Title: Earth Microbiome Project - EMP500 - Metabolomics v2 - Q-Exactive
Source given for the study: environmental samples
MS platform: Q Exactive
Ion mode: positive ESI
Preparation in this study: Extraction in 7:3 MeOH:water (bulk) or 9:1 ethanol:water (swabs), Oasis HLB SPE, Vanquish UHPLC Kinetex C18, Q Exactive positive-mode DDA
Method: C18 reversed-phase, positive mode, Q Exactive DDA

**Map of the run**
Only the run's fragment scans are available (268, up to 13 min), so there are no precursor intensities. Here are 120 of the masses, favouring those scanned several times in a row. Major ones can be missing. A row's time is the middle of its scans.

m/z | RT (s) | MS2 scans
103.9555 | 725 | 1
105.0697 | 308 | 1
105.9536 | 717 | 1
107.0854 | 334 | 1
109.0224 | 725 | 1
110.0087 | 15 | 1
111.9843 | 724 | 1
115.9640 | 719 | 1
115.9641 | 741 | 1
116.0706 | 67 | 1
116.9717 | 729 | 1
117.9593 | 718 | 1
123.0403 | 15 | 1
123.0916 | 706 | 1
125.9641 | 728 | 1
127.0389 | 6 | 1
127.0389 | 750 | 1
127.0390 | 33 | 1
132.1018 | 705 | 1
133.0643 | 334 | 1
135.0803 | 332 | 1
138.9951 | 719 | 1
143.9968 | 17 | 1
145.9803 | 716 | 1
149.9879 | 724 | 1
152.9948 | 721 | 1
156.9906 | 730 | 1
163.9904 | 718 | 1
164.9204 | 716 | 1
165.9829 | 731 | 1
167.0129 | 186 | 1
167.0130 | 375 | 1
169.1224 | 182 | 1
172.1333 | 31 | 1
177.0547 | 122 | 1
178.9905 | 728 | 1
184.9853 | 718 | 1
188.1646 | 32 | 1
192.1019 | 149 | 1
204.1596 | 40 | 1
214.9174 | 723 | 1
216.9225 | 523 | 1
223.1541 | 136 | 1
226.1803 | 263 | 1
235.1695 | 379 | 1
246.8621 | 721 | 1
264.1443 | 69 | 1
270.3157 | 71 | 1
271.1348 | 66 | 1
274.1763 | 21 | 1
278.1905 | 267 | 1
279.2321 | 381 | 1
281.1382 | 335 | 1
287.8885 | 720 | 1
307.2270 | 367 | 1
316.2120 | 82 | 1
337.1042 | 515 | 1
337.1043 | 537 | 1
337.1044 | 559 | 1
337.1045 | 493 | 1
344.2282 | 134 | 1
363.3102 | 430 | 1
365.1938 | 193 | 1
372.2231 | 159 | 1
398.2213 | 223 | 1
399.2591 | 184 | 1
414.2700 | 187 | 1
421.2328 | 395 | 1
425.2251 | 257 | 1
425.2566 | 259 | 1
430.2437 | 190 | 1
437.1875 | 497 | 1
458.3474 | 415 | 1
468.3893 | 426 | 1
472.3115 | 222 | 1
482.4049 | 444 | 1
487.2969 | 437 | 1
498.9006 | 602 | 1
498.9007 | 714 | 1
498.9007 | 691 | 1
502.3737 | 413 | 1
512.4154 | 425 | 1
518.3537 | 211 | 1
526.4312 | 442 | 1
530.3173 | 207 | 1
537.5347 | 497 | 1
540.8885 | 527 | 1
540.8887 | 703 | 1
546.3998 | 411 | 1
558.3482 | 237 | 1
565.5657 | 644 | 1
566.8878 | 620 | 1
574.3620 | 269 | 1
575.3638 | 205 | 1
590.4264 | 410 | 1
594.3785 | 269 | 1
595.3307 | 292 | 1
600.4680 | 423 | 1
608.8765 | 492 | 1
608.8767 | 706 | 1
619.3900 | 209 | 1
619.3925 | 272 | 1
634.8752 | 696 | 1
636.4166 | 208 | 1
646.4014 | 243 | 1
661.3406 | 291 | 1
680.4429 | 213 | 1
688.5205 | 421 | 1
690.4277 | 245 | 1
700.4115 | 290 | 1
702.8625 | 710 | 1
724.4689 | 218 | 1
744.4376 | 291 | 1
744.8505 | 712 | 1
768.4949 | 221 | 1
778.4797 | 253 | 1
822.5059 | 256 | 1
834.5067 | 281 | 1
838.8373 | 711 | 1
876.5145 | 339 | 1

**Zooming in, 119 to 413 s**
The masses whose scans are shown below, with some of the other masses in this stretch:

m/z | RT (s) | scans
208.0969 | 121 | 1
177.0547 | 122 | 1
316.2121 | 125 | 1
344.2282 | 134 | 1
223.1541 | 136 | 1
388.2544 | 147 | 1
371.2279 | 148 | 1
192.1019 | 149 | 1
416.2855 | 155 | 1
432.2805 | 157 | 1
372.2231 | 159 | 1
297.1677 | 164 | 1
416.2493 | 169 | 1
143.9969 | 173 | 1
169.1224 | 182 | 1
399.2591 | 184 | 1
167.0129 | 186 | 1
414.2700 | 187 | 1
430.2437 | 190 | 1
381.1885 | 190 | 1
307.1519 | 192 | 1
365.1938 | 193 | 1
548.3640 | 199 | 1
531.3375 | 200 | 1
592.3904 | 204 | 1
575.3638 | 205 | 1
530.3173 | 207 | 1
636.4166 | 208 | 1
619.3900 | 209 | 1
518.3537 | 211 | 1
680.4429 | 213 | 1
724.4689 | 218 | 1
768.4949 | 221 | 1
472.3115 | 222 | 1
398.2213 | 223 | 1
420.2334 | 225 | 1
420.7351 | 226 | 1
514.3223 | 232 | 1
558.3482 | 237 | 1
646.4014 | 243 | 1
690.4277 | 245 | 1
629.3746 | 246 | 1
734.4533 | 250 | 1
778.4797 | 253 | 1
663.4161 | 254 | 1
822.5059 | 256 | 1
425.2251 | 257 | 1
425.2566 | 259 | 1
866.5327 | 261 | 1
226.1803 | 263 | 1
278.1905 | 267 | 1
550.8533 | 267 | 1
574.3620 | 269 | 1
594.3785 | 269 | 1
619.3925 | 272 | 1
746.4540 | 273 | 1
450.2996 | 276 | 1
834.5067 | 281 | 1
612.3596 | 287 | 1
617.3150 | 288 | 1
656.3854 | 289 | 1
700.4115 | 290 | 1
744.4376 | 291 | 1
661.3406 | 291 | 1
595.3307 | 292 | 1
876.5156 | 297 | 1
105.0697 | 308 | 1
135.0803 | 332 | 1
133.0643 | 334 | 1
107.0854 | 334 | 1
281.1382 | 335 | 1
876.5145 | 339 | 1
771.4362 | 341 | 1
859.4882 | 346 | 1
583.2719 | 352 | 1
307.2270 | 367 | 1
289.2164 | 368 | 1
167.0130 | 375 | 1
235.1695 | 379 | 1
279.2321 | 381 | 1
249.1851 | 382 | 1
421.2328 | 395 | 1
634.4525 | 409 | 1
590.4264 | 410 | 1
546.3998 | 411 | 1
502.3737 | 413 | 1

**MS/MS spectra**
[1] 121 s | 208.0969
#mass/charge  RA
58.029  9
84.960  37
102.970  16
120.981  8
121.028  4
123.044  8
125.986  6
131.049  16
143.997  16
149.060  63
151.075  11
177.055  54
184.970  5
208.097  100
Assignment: Tentative composition C11H14NO3+.
Peak formulas, by exact mass: 208.097: C11H14NO3+ (precursor) | 177.055: C10H9O3+ loss of CH5N | 151.075: C9H11O2+ loss of C2H3NO | 149.060: C9H9O2+ loss of C2H5NO | 131.049: C9H7O+ loss of C2H7NO2 | 123.044: C7H7O2+ loss of C4H7NO | 121.028: C7H5O2+ loss of C4H9NO | 58.029: C2H4NO+

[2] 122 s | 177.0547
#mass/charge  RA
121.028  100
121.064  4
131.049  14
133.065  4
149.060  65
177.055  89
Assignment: Ion formula C10H9O3+; adduct and structure open.
Peak formulas, by exact mass: 177.055: C10H9O3+ (precursor) | 149.060: C9H9O2+ loss of CO | 133.065: C9H9O+ loss of CO2 | 131.049: C9H7O+ loss of CH2O2 | 121.064: C8H9O+ loss of C2O2 | 121.028: C7H5O2+ loss of C3H4O

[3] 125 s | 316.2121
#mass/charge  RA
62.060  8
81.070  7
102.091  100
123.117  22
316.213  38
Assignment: Ion C16H30NO5+, likely [M+H]+ of C16H29NO5; structure open. Class: Fatty Acyls.
Peak formulas, by exact mass: 316.213: C16H30NO5+ (precursor) | 123.117: C9H15+ | 102.091: C5H12NO+ | 81.070: C6H9+ | 62.060: C2H8NO+
Ranked candidates for C16H29NO5 [M+H]+: COC(=O)CCC(=O)OCCN1C(C)(C)CC(O)CC1(C)C (11%) | CC1(C)CC(OC(=O)CCCC(=O)O)CC(C)(C)N1CCO (in silico) (3%) | COC(=O)CCC(=O)OC1CC(C)(C)N(CCO)C(C)(C)C1 (in silico) (3%) | other (83%)

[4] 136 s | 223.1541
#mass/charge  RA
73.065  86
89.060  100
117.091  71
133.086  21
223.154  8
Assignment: [M+H]+ of C10H22O5, probably 3,6,9,12-Tetraoxatetradecan-1-ol, CCOCCOCCOCCOCCO. Class: Organooxygen compounds.
Peak formulas, by exact mass: 223.154: C10H23O5+ (precursor) | 133.086: C6H13O3+ loss of C4H10O2 | 117.091: C6H13O2+ | 89.060: C4H9O2+ | 73.065: C4H9O+
Ranked candidates for C10H22O5 [M+H]+: 3,6,9,12-Tetraoxatetradecan-1-ol, CCOCCOCCOCCOCCO (80%) | other (20%)

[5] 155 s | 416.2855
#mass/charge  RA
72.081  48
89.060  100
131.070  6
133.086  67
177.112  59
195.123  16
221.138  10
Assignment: Tentative composition C18H42NO9+. Class: Organooxygen compounds.
Peak formulas, by exact mass: 221.138: C10H21O5+ | 195.123: C8H19O5+ | 177.112: C8H17O4+ | 133.086: C6H13O3+ | 131.070: C6H11O3+ | 89.060: C4H9O2+

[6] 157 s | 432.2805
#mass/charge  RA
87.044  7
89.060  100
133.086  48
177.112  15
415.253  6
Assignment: [M+NH4]+ of C18H38O10, probably Nonaethylene glycol, OCCOCCOCCOCCOCCOCCOCCOCCOCCO. Class: Organooxygen compounds.
Peak formulas, by exact mass: 415.253: C18H39O10+ loss of NH3 | 177.112: C8H17O4+ | 133.086: C6H13O3+ | 89.060: C4H9O2+ | 87.044: C4H7O2+
Ranked candidates for C18H38O10 [M+NH4]+: Nonaethylene glycol, OCCOCCOCCOCCOCCOCCOCCOCCOCCO (87%) | other (13%)

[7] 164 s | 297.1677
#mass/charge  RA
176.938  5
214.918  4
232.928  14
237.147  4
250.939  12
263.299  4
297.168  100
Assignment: Reads as inorganic or metal-containing ion.

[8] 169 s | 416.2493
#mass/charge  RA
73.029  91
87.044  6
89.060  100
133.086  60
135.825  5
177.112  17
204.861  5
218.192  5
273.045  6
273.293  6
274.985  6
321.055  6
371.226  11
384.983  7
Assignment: Ion C17H38NO10+, likely [M+NH4]+ of C17H34O10; structure open. Class: Carboxylic acids and derivatives.
Peak formulas, by exact mass: 371.226: C16H35O9+ loss of CH3NO | 177.112: C8H17O4+ | 133.086: C6H13O3+ | 89.060: C4H9O2+ | 87.044: C4H7O2+ | 73.029: C3H5O2+
Ranked candidates for C17H34O10 [M+NH4]+: O=COCCOCCOCCOCCOCCOCCOCCOCCO (in silico) (21%) | other (79%)

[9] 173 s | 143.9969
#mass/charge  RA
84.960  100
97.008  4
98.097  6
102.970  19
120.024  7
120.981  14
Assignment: Reads as calcium adduct ion (CaC4H5N2Na+).

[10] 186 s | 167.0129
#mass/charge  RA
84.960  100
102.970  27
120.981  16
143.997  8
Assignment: Reads as inorganic or metal-containing ion.

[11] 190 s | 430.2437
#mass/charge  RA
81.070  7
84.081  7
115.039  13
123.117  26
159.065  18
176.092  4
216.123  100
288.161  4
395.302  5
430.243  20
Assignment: [M+H]+ of C21H35NO8, probably COC(=O)CCC(=O)OCCN1C(C)(C)CC(OC(=O)CCC(=O)OC)CC1(C)C. Class: Carboxylic acids and derivatives.
Peak formulas, by exact mass: 430.243: C21H36NO8+ (precursor) | 216.123: C10H18NO4+ | 176.092: C7H14NO4+ | 159.065: C7H11O4+ | 123.117: C9H15+ | 115.039: C5H7O3+ | 84.081: C5H10N+ tetrahydropyridinium (piperidine type) | 81.070: C6H9+
Ranked candidates for C21H35NO8 [M+H]+: COC(=O)CCC(=O)OCCN1C(C)(C)CC(OC(=O)CCC(=O)OC)CC1(C)C (77%) | other (23%)

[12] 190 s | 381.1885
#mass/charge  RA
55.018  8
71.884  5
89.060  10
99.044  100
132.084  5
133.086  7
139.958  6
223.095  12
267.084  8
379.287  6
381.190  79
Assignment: Tentative composition C18H30NaO7+.
Peak formulas, by exact mass: 381.190: C18H30NaO7+ (precursor) | 267.084: C11H16NaO6+ | 223.095: C10H16NaO4+ | 133.086: C6H13O3+ | 99.044: C5H7O2+ | 89.060: C4H9O2+ | 55.018: C3H3O+
Ranked candidates for C18H30O7 [M+Na]+: C=CC(=O)OCCOCCOCC(CC)(CC)OCCOC(=O)C=C (12%) | [6-oxo-6-(2-prop-2-enoyloxyethoxy)hexyl] 6-methoxyhexanoate, C=CC(=O)OCCOC(=O)CCCCCOC(=O)CCCCCOC (4%) | other (84%)

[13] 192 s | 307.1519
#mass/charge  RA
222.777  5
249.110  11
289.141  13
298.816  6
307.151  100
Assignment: Ion C15H24NaO5+, likely [M+Na]+ of C15H24O5; structure open.
Peak formulas, by exact mass: 307.151: C15H24NaO5+ (precursor) | 289.141: C15H22NaO4+ loss of H2O | 249.110: C12H18NaO4+ loss of C3H6O
Ranked candidates for C15H24O5 [M+Na]+: CCC12OC3(O)C(C)C(OC(C(C)C=O)(O1)C3C)C2C (14%) | other (86%)

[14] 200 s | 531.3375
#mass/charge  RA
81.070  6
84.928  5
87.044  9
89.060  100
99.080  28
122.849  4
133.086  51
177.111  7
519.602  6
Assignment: Ion C24H51O12+, likely [M+H]+ of C24H50O12; structure open. Class: Organooxygen compounds.
Peak formulas, by exact mass: 177.111: C8H17O4+ | 133.086: C6H13O3+ | 99.080: C6H11O+ | 89.060: C4H9O2+ | 87.044: C4H7O2+ | 81.070: C6H9+

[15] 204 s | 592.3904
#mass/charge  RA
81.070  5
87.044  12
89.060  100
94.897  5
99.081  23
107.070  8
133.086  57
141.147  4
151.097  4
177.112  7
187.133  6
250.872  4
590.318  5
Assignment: Ion C26H58NO13+, likely [M+NH4]+ of C26H54O13; structure open. Class: Organooxygen compounds.
Peak formulas, by exact mass: 187.133: C10H19O3+ | 177.112: C8H17O4+ | 151.097: C6H15O4+ | 133.086: C6H13O3+ | 107.070: C4H11O3+ | 99.081: C6H11O+ | 89.060: C4H9O2+ | 87.044: C4H7O2+ | 81.070: C6H9+
Ranked candidates for C26H54O13 [M+NH4]+: CCOCCOCCOCCOCCOCCOCCOCCOCCOCCOCCOCCOCCO (16%) | OCCOCCOCCOCCOCCOCCCCOCCOCCOCCOCCOCCOCCO (9%) | other (75%)

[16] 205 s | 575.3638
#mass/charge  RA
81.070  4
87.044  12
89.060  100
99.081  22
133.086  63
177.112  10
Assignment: Elutes with scan 15, and the two masses fit one molecule, C26H54O13, as [M+NH4]+ there and [M+H]+ here. The ion is then C26H55O13+.
Peak formulas, by exact mass: 177.112: C8H17O4+ | 133.086: C6H13O3+ | 99.081: C6H11O+ | 89.060: C4H9O2+ | 87.044: C4H7O2+ | 81.070: C6H9+

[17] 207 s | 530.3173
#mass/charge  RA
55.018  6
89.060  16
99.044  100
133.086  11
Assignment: [M+NH4]+ of C23H44O12; best candidate, uncertain: C=CC(=O)OCCOCCOCCOCCOCCOCCOCCOCCOCCOCCO. Class: Carboxylic acids and derivatives.
Peak formulas, by exact mass: 133.086: C6H13O3+ | 99.044: C5H7O2+ | 89.060: C4H9O2+ | 55.018: C3H3O+
Ranked candidates for C23H44O12 [M+NH4]+: C=CC(=O)OCCOCCOCCOCCOCCOCCOCCOCCOCCOCCO (64%) | other (36%)

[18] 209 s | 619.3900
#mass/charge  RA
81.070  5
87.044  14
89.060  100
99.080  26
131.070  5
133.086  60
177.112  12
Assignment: Tentative composition C28H59O14+.
Peak formulas, by exact mass: 177.112: C8H17O4+ | 133.086: C6H13O3+ | 131.070: C6H11O3+ | 99.080: C6H11O+ | 89.060: C4H9O2+ | 87.044: C4H7O2+ | 81.070: C6H9+

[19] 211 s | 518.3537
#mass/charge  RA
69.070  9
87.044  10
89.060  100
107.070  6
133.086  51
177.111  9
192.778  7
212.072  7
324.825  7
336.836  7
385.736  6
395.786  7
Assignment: Ion C23H52NO11+, likely [M+NH4]+ of C23H48O11; structure open. Class: Organooxygen compounds.
Peak formulas, by exact mass: 177.111: C8H17O4+ | 133.086: C6H13O3+ | 107.070: C4H11O3+ | 89.060: C4H9O2+ | 87.044: C4H7O2+ | 69.070: C5H9+

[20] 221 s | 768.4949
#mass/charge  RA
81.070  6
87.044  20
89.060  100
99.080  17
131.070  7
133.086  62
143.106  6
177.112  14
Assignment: Ion C34H74NO17+, likely [M+NH4]+ of C34H70O17; structure open. Class: Organooxygen compounds.
Peak formulas, by exact mass: 177.112: C8H17O4+ | 143.106: C8H15O2+ | 133.086: C6H13O3+ | 131.070: C6H11O3+ | 99.080: C6H11O+ | 89.060: C4H9O2+ | 87.044: C4H7O2+ | 81.070: C6H9+
Ranked candidates for C34H70O17 [M+NH4]+: CCC(CO)(COCCOCCOCCOCCOCCOCCOCCO)COCCOCCOCCOCCOCCOCCOCCO (in silico) (7%) | CCC(COCCOCCOCCOCCO)(COCCOCCOCCOCCOCCO)COCCOCCOCCOCCOCCO (in silico) (4%) | other (89%)

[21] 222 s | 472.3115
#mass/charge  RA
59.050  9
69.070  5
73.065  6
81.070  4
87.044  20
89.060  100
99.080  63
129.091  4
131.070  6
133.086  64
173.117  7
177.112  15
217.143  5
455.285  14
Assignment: Ion C21H46NO10+, likely [M+NH4]+ of C21H42O10; structure open.
Peak formulas, by exact mass: 455.285: C21H43O10+ loss of NH3 | 217.143: C11H21O4+ | 177.112: C8H17O4+ | 173.117: C9H17O3+ | 133.086: C6H13O3+ | 131.070: C6H11O3+ | 129.091: C7H13O2+ | 99.080: C6H11O+ | 89.060: C4H9O2+ | 87.044: C4H7O2+ | 81.070: C6H9+ | 73.065: C4H9O+ | 69.070: C5H9+ | 59.050: C3H7O+

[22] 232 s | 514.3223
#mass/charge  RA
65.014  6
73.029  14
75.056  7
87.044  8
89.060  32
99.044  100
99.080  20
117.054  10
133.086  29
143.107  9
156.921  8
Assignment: Ion C23H48NO11+, likely [M+NH4]+ of C23H44O11; structure open.
Peak formulas, by exact mass: 143.107: C8H15O2+ | 133.086: C6H13O3+ | 117.054: C5H9O3+ | 99.080: C6H11O+ | 99.044: C5H7O2+ | 89.060: C4H9O2+ | 87.044: C4H7O2+ | 73.029: C3H5O2+

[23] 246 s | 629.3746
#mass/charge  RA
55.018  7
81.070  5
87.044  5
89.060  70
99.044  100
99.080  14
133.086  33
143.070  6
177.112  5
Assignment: Tentative composition C29H57O14+.
Peak formulas, by exact mass: 177.112: C8H17O4+ | 143.070: C7H11O3+ | 133.086: C6H13O3+ | 99.080: C6H11O+ | 99.044: C5H7O2+ | 89.060: C4H9O2+ | 87.044: C4H7O2+ | 81.070: C6H9+ | 55.018: C3H3O+

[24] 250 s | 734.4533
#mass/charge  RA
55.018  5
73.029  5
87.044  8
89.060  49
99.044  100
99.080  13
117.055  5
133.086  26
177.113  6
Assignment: Ion C33H68NO16+, likely [M+NH4]+ of C33H64O16; structure open.
Peak formulas, by exact mass: 177.113: C8H17O4+ | 133.086: C6H13O3+ | 117.055: C5H9O3+ | 99.080: C6H11O+ | 99.044: C5H7O2+ | 89.060: C4H9O2+ | 87.044: C4H7O2+ | 73.029: C3H5O2+ | 55.018: C3H3O+

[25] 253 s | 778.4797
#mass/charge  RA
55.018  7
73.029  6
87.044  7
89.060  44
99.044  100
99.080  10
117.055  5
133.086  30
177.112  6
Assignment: Ion C35H72NO17+, likely [M+NH4]+ of C35H68O17; structure open.
Peak formulas, by exact mass: 177.112: C8H17O4+ | 133.086: C6H13O3+ | 117.055: C5H9O3+ | 99.080: C6H11O+ | 99.044: C5H7O2+ | 89.060: C4H9O2+ | 87.044: C4H7O2+ | 73.029: C3H5O2+ | 55.018: C3H3O+
Ranked candidates for C35H68O17 [M+NH4]+: C#CCOCCOCCOCCOCCOCCOCCOCCOCCOCCOCCOCCOCCOCCOCCOCCOCCO (16%) | other (84%)

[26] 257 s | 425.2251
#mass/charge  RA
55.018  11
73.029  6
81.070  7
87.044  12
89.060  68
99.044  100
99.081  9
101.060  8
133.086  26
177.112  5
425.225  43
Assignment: Fragments with one fitting formula: 133.086 C6H13O3+, 101.060 C5H9O2+, 99.081 C6H11O+, 99.044 C5H7O2+, 89.060 C4H9O2+, 87.044 C4H7O2+, 81.070 C6H9+, 73.029 C3H5O2+, 55.018 C3H3O+. Commonly read as 133.086 (polyethylene glycol unit), 89.060 (polyethylene glycol unit), though other structures fit.

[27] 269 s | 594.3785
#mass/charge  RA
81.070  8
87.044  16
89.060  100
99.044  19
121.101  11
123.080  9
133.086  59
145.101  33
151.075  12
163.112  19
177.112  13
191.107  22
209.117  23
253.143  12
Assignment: Fragments with one fitting formula: 163.112 C11H15O+, 145.101 C11H13+, 133.086 C6H13O3+, 123.080 C8H11O+, 121.101 C9H13+, 99.044 C5H7O2+, 89.060 C4H9O2+, 87.044 C4H7O2+, 81.070 C6H9+. Commonly read as 133.086 (polyethylene glycol unit), 89.060 (polyethylene glycol unit), though other structures fit.

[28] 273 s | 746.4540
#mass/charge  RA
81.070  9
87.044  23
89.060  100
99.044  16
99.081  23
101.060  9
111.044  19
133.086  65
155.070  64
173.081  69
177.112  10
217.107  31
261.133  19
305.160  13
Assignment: Ion C34H68NO16+, likely [M+NH4]+ of C34H64O16; structure open.
Peak formulas, by exact mass: 305.160: C14H25O7+ | 261.133: C12H21O6+ | 217.107: C10H17O5+ | 177.112: C8H17O4+ | 173.081: C8H13O4+ | 155.070: C8H11O3+ | 133.086: C6H13O3+ | 111.044: C6H7O2+ | 101.060: C5H9O2+ | 99.081: C6H11O+ | 99.044: C5H7O2+ | 89.060: C4H9O2+ | 87.044: C4H7O2+ | 81.070: C6H9+

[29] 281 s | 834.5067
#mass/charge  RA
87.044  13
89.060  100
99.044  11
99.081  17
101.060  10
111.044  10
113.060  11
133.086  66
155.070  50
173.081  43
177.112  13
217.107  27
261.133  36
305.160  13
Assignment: Fragments with one fitting formula: 155.070 C8H11O3+, 133.086 C6H13O3+, 113.060 C6H9O2+, 111.044 C6H7O2+, 101.060 C5H9O2+, 99.081 C6H11O+, 99.044 C5H7O2+, 89.060 C4H9O2+, 87.044 C4H7O2+. Commonly read as 133.086 (polyethylene glycol unit), 89.060 (polyethylene glycol unit), though other structures fit.

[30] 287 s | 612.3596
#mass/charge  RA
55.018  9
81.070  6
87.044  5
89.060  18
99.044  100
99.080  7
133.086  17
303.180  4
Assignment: Ion C28H54NO13+, likely [M+NH4]+ of C28H50O13; structure open. Class: Carboxylic acids and derivatives.
Peak formulas, by exact mass: 303.180: C15H27O6+ | 133.086: C6H13O3+ | 99.080: C6H11O+ | 99.044: C5H7O2+ | 89.060: C4H9O2+ | 87.044: C4H7O2+ | 81.070: C6H9+ | 55.018: C3H3O+

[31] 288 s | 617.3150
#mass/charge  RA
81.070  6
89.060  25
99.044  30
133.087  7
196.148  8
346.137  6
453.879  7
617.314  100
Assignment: Comes out with scan 30, and the two masses fit one molecule, C28H50O13, as [M+NH4]+ there and [M+Na]+ here. That would make the ion C28H50NaO13+.
Peak formulas, by exact mass: 617.314: C28H50NaO13+ (precursor) | 133.087: C6H13O3+ | 99.044: C5H7O2+ | 89.060: C4H9O2+ | 81.070: C6H9+

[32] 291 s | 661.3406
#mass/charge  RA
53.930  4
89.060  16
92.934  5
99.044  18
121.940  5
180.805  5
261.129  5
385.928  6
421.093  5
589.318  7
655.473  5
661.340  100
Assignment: Ion C30H54NaO14+, likely [M+Na]+ of C30H54O14; structure open. Another ion of the same compound would help confirm this.
Peak formulas, by exact mass: 661.340: C30H54NaO14+ (precursor) | 589.318: C27H50NaO12+ loss of C3H4O2 | 99.044: C5H7O2+ | 89.060: C4H9O2+

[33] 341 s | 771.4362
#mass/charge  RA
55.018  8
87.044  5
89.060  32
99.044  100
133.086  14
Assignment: Ion formula C36H67O17+; adduct and structure open. Another ion of the same compound would help confirm this.
Peak formulas, by exact mass: 133.086: C6H13O3+ | 99.044: C5H7O2+ | 89.060: C4H9O2+ | 87.044: C4H7O2+ | 55.018: C3H3O+

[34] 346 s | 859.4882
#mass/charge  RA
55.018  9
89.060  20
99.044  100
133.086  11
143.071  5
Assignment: Fragments with one fitting formula: 143.071 C7H11O3+, 133.086 C6H13O3+, 99.044 C5H7O2+, 89.060 C4H9O2+, 55.018 C3H3O+. Commonly read as 89.060 (polyethylene glycol unit), though other structures fit.

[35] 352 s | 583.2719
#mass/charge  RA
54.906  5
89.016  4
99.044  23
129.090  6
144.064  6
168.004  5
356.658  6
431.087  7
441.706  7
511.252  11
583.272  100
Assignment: Tentative composition C27H44NaO12+.
Peak formulas, by exact mass: 583.272: C27H44NaO12+ (precursor) | 511.252: C24H40NaO10+ loss of C3H4O2 | 129.090: C7H13O2+ | 99.044: C5H7O2+

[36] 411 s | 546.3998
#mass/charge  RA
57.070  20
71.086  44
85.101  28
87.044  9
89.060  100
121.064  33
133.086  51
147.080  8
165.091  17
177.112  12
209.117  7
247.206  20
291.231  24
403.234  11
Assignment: Level 3: related to the [M+NH4]+ ion of Nonoxynol-9, CCCCCCCCCc1ccc(OCCOCCOCCOCCOCCOCCOCCOCCOCCO)cc1, with -C4H8O2 (-88.0524 Da). 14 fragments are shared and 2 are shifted. Likely C29H52O8, observed as [M+NH4]+. Treat the relationship as a lead only.
Peak formulas, by exact mass: 403.234: C20H35O8+ | 291.231: C19H31O2+ | 247.206: C17H27O+ | 209.117: C12H17O3+ | 165.091: C10H13O2+ | 147.080: C10H11O+ | 121.064: C8H9O+ | 87.044: C4H7O2+ | 85.101: C6H13+ | 71.086: C5H11+ | 57.070: C4H9+

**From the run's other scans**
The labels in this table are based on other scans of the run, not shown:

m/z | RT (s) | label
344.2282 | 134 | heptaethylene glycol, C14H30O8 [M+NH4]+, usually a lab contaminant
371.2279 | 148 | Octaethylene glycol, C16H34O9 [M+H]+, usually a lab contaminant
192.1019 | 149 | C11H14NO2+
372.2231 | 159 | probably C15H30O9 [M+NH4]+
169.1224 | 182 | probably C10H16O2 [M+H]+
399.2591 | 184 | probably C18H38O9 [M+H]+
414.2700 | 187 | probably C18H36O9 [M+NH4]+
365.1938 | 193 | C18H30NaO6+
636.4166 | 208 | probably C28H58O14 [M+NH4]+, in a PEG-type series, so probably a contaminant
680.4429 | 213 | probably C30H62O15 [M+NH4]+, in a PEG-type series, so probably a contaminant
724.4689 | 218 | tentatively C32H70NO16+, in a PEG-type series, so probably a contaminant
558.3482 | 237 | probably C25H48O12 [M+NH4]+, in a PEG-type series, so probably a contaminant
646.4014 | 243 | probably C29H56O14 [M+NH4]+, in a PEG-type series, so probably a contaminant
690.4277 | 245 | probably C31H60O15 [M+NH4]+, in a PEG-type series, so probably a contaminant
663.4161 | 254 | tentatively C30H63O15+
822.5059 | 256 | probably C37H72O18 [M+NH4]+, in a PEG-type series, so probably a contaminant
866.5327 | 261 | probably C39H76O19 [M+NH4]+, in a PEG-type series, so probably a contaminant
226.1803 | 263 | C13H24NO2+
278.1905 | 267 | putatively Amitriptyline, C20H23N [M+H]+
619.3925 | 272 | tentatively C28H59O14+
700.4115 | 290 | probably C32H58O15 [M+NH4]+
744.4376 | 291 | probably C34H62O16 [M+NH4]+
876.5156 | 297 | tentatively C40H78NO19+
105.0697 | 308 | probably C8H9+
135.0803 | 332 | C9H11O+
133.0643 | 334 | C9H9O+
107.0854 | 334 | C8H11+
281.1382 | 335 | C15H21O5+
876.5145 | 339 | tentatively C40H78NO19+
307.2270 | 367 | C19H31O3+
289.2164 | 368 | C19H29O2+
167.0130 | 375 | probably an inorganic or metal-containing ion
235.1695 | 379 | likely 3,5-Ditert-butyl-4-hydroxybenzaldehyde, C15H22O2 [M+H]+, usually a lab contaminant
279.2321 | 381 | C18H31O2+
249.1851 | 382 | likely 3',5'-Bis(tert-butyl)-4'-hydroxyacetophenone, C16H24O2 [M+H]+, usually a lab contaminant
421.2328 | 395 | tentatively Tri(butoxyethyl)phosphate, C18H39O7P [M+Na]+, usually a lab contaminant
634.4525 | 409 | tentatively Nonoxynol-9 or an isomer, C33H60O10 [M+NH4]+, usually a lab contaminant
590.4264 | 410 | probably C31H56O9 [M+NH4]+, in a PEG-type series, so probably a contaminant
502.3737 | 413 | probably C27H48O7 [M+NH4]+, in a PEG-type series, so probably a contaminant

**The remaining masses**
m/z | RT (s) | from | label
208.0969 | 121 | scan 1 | tentatively C11H14NO3+
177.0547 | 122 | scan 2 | C10H9O3+
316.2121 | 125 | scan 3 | probably C16H29NO5 [M+H]+
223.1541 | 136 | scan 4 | likely 3,6,9,12-Tetraoxatetradecan-1-ol, C10H22O5 [M+H]+, usually a lab contaminant
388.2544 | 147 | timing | probably [M+NH4]+ of the molecule that gives 371.2279 (Octaethylene glycol), usually a lab contaminant
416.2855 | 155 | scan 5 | tentatively C18H42NO9+
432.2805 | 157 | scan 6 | likely Nonaethylene glycol, C18H38O10 [M+NH4]+, usually a lab contaminant
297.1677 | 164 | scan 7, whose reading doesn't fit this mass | unknown
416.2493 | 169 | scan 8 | probably C17H34O10 [M+NH4]+
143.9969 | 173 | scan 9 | probably a calcium adduct ion
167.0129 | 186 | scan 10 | probably an inorganic or metal-containing ion
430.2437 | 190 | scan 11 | likely COC(=O)CCC(=O)OCCN1C(C)(C)CC(OC(=O)CCC(=O)OC)CC1(C)C, C21H35NO8 [M+H]+, usually a lab contaminant
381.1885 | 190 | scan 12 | tentatively C18H30NaO7+
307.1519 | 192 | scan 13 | probably C15H24O5 [M+Na]+
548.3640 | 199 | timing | probably [M+NH4]+ of the molecule that gives 531.3375 (C24H50O12)
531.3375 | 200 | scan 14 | probably C24H50O12 [M+H]+
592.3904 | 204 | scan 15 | probably C26H54O13 [M+NH4]+, in a PEG-type series, so probably a contaminant
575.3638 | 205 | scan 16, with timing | probably [M+H]+ of the molecule that gives 592.3904 (C26H54O13), in a PEG-type series, so probably a contaminant
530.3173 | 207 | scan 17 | tentatively C=CC(=O)OCCOCCOCCOCCOCCOCCOCCOCCOCCOCCO, C23H44O12 [M+NH4]+, usually a lab contaminant
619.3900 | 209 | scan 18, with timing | probably [M+H]+ of the molecule that gives 636.4166 (C28H58O14), in a PEG-type series, so probably a contaminant
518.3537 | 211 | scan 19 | probably C23H48O11 [M+NH4]+
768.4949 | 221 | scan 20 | probably C34H70O17 [M+NH4]+, in a PEG-type series, so probably a contaminant
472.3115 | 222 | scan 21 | probably C21H42O10 [M+NH4]+
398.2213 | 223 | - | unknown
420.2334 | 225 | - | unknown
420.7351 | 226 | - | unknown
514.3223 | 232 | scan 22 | probably C23H44O11 [M+NH4]+, in a PEG-type series, so probably a contaminant
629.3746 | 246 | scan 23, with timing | probably [M+H]+ of the molecule that gives 646.4014 (C29H56O14), in a PEG-type series, so probably a contaminant
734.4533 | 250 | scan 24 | probably C33H64O16 [M+NH4]+, in a PEG-type series, so probably a contaminant
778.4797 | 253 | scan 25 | probably C35H68O17 [M+NH4]+, in a PEG-type series, so probably a contaminant
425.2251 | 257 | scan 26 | unknown
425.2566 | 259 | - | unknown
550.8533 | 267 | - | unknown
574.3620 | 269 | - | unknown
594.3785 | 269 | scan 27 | unknown
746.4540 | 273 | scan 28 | probably C34H64O16 [M+NH4]+
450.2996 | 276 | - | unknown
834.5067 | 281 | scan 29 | unknown
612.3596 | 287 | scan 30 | probably C28H50O13 [M+NH4]+
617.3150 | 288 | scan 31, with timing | probably [M+Na]+ of the molecule that gives 612.3596 (C28H50O13)
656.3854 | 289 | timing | probably [M+NH4]+ of the molecule that gives 661.3406 (C30H54O14)
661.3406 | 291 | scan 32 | probably C30H54O14 [M+Na]+
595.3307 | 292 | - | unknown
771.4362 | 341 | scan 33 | probably C36H67O17+
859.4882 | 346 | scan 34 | unknown
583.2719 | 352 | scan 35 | tentatively C27H44NaO12+
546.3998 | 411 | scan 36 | probably C29H52O8 [M+NH4]+, in a PEG-type series, so probably a contaminant

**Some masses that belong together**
- At 148 s, 2 masses probably come from one molecule, Octaethylene glycol (C16H34O9), usually a lab contaminant: 371.2279 [M+H]+ and 388.2544 [M+NH4]+.
- At 200 s, 2 masses probably come from one molecule, C24H50O12: 531.3375 [M+H]+ and 548.3640 [M+NH4]+.
- At 204 s, 2 masses probably come from one molecule, C26H54O13, in a PEG-type series, so probably a contaminant: 592.3904 [M+NH4]+ and 575.3638 [M+H]+.
- At 208 s, 2 masses probably come from one molecule, C28H58O14, in a PEG-type series, so probably a contaminant: 636.4166 [M+NH4]+ and 619.3900 [M+H]+.
- At 243 s, 2 masses probably come from one molecule, C29H56O14, in a PEG-type series, so probably a contaminant: 646.4014 [M+NH4]+ and 629.3746 [M+H]+.
- At 287 s, 2 masses probably come from one molecule, C28H50O13: 612.3596 [M+NH4]+ and 617.3150 [M+Na]+.
- At 291 s, 2 masses probably come from one molecule, C30H54O14: 661.3406 [M+Na]+ and 656.3854 [M+NH4]+.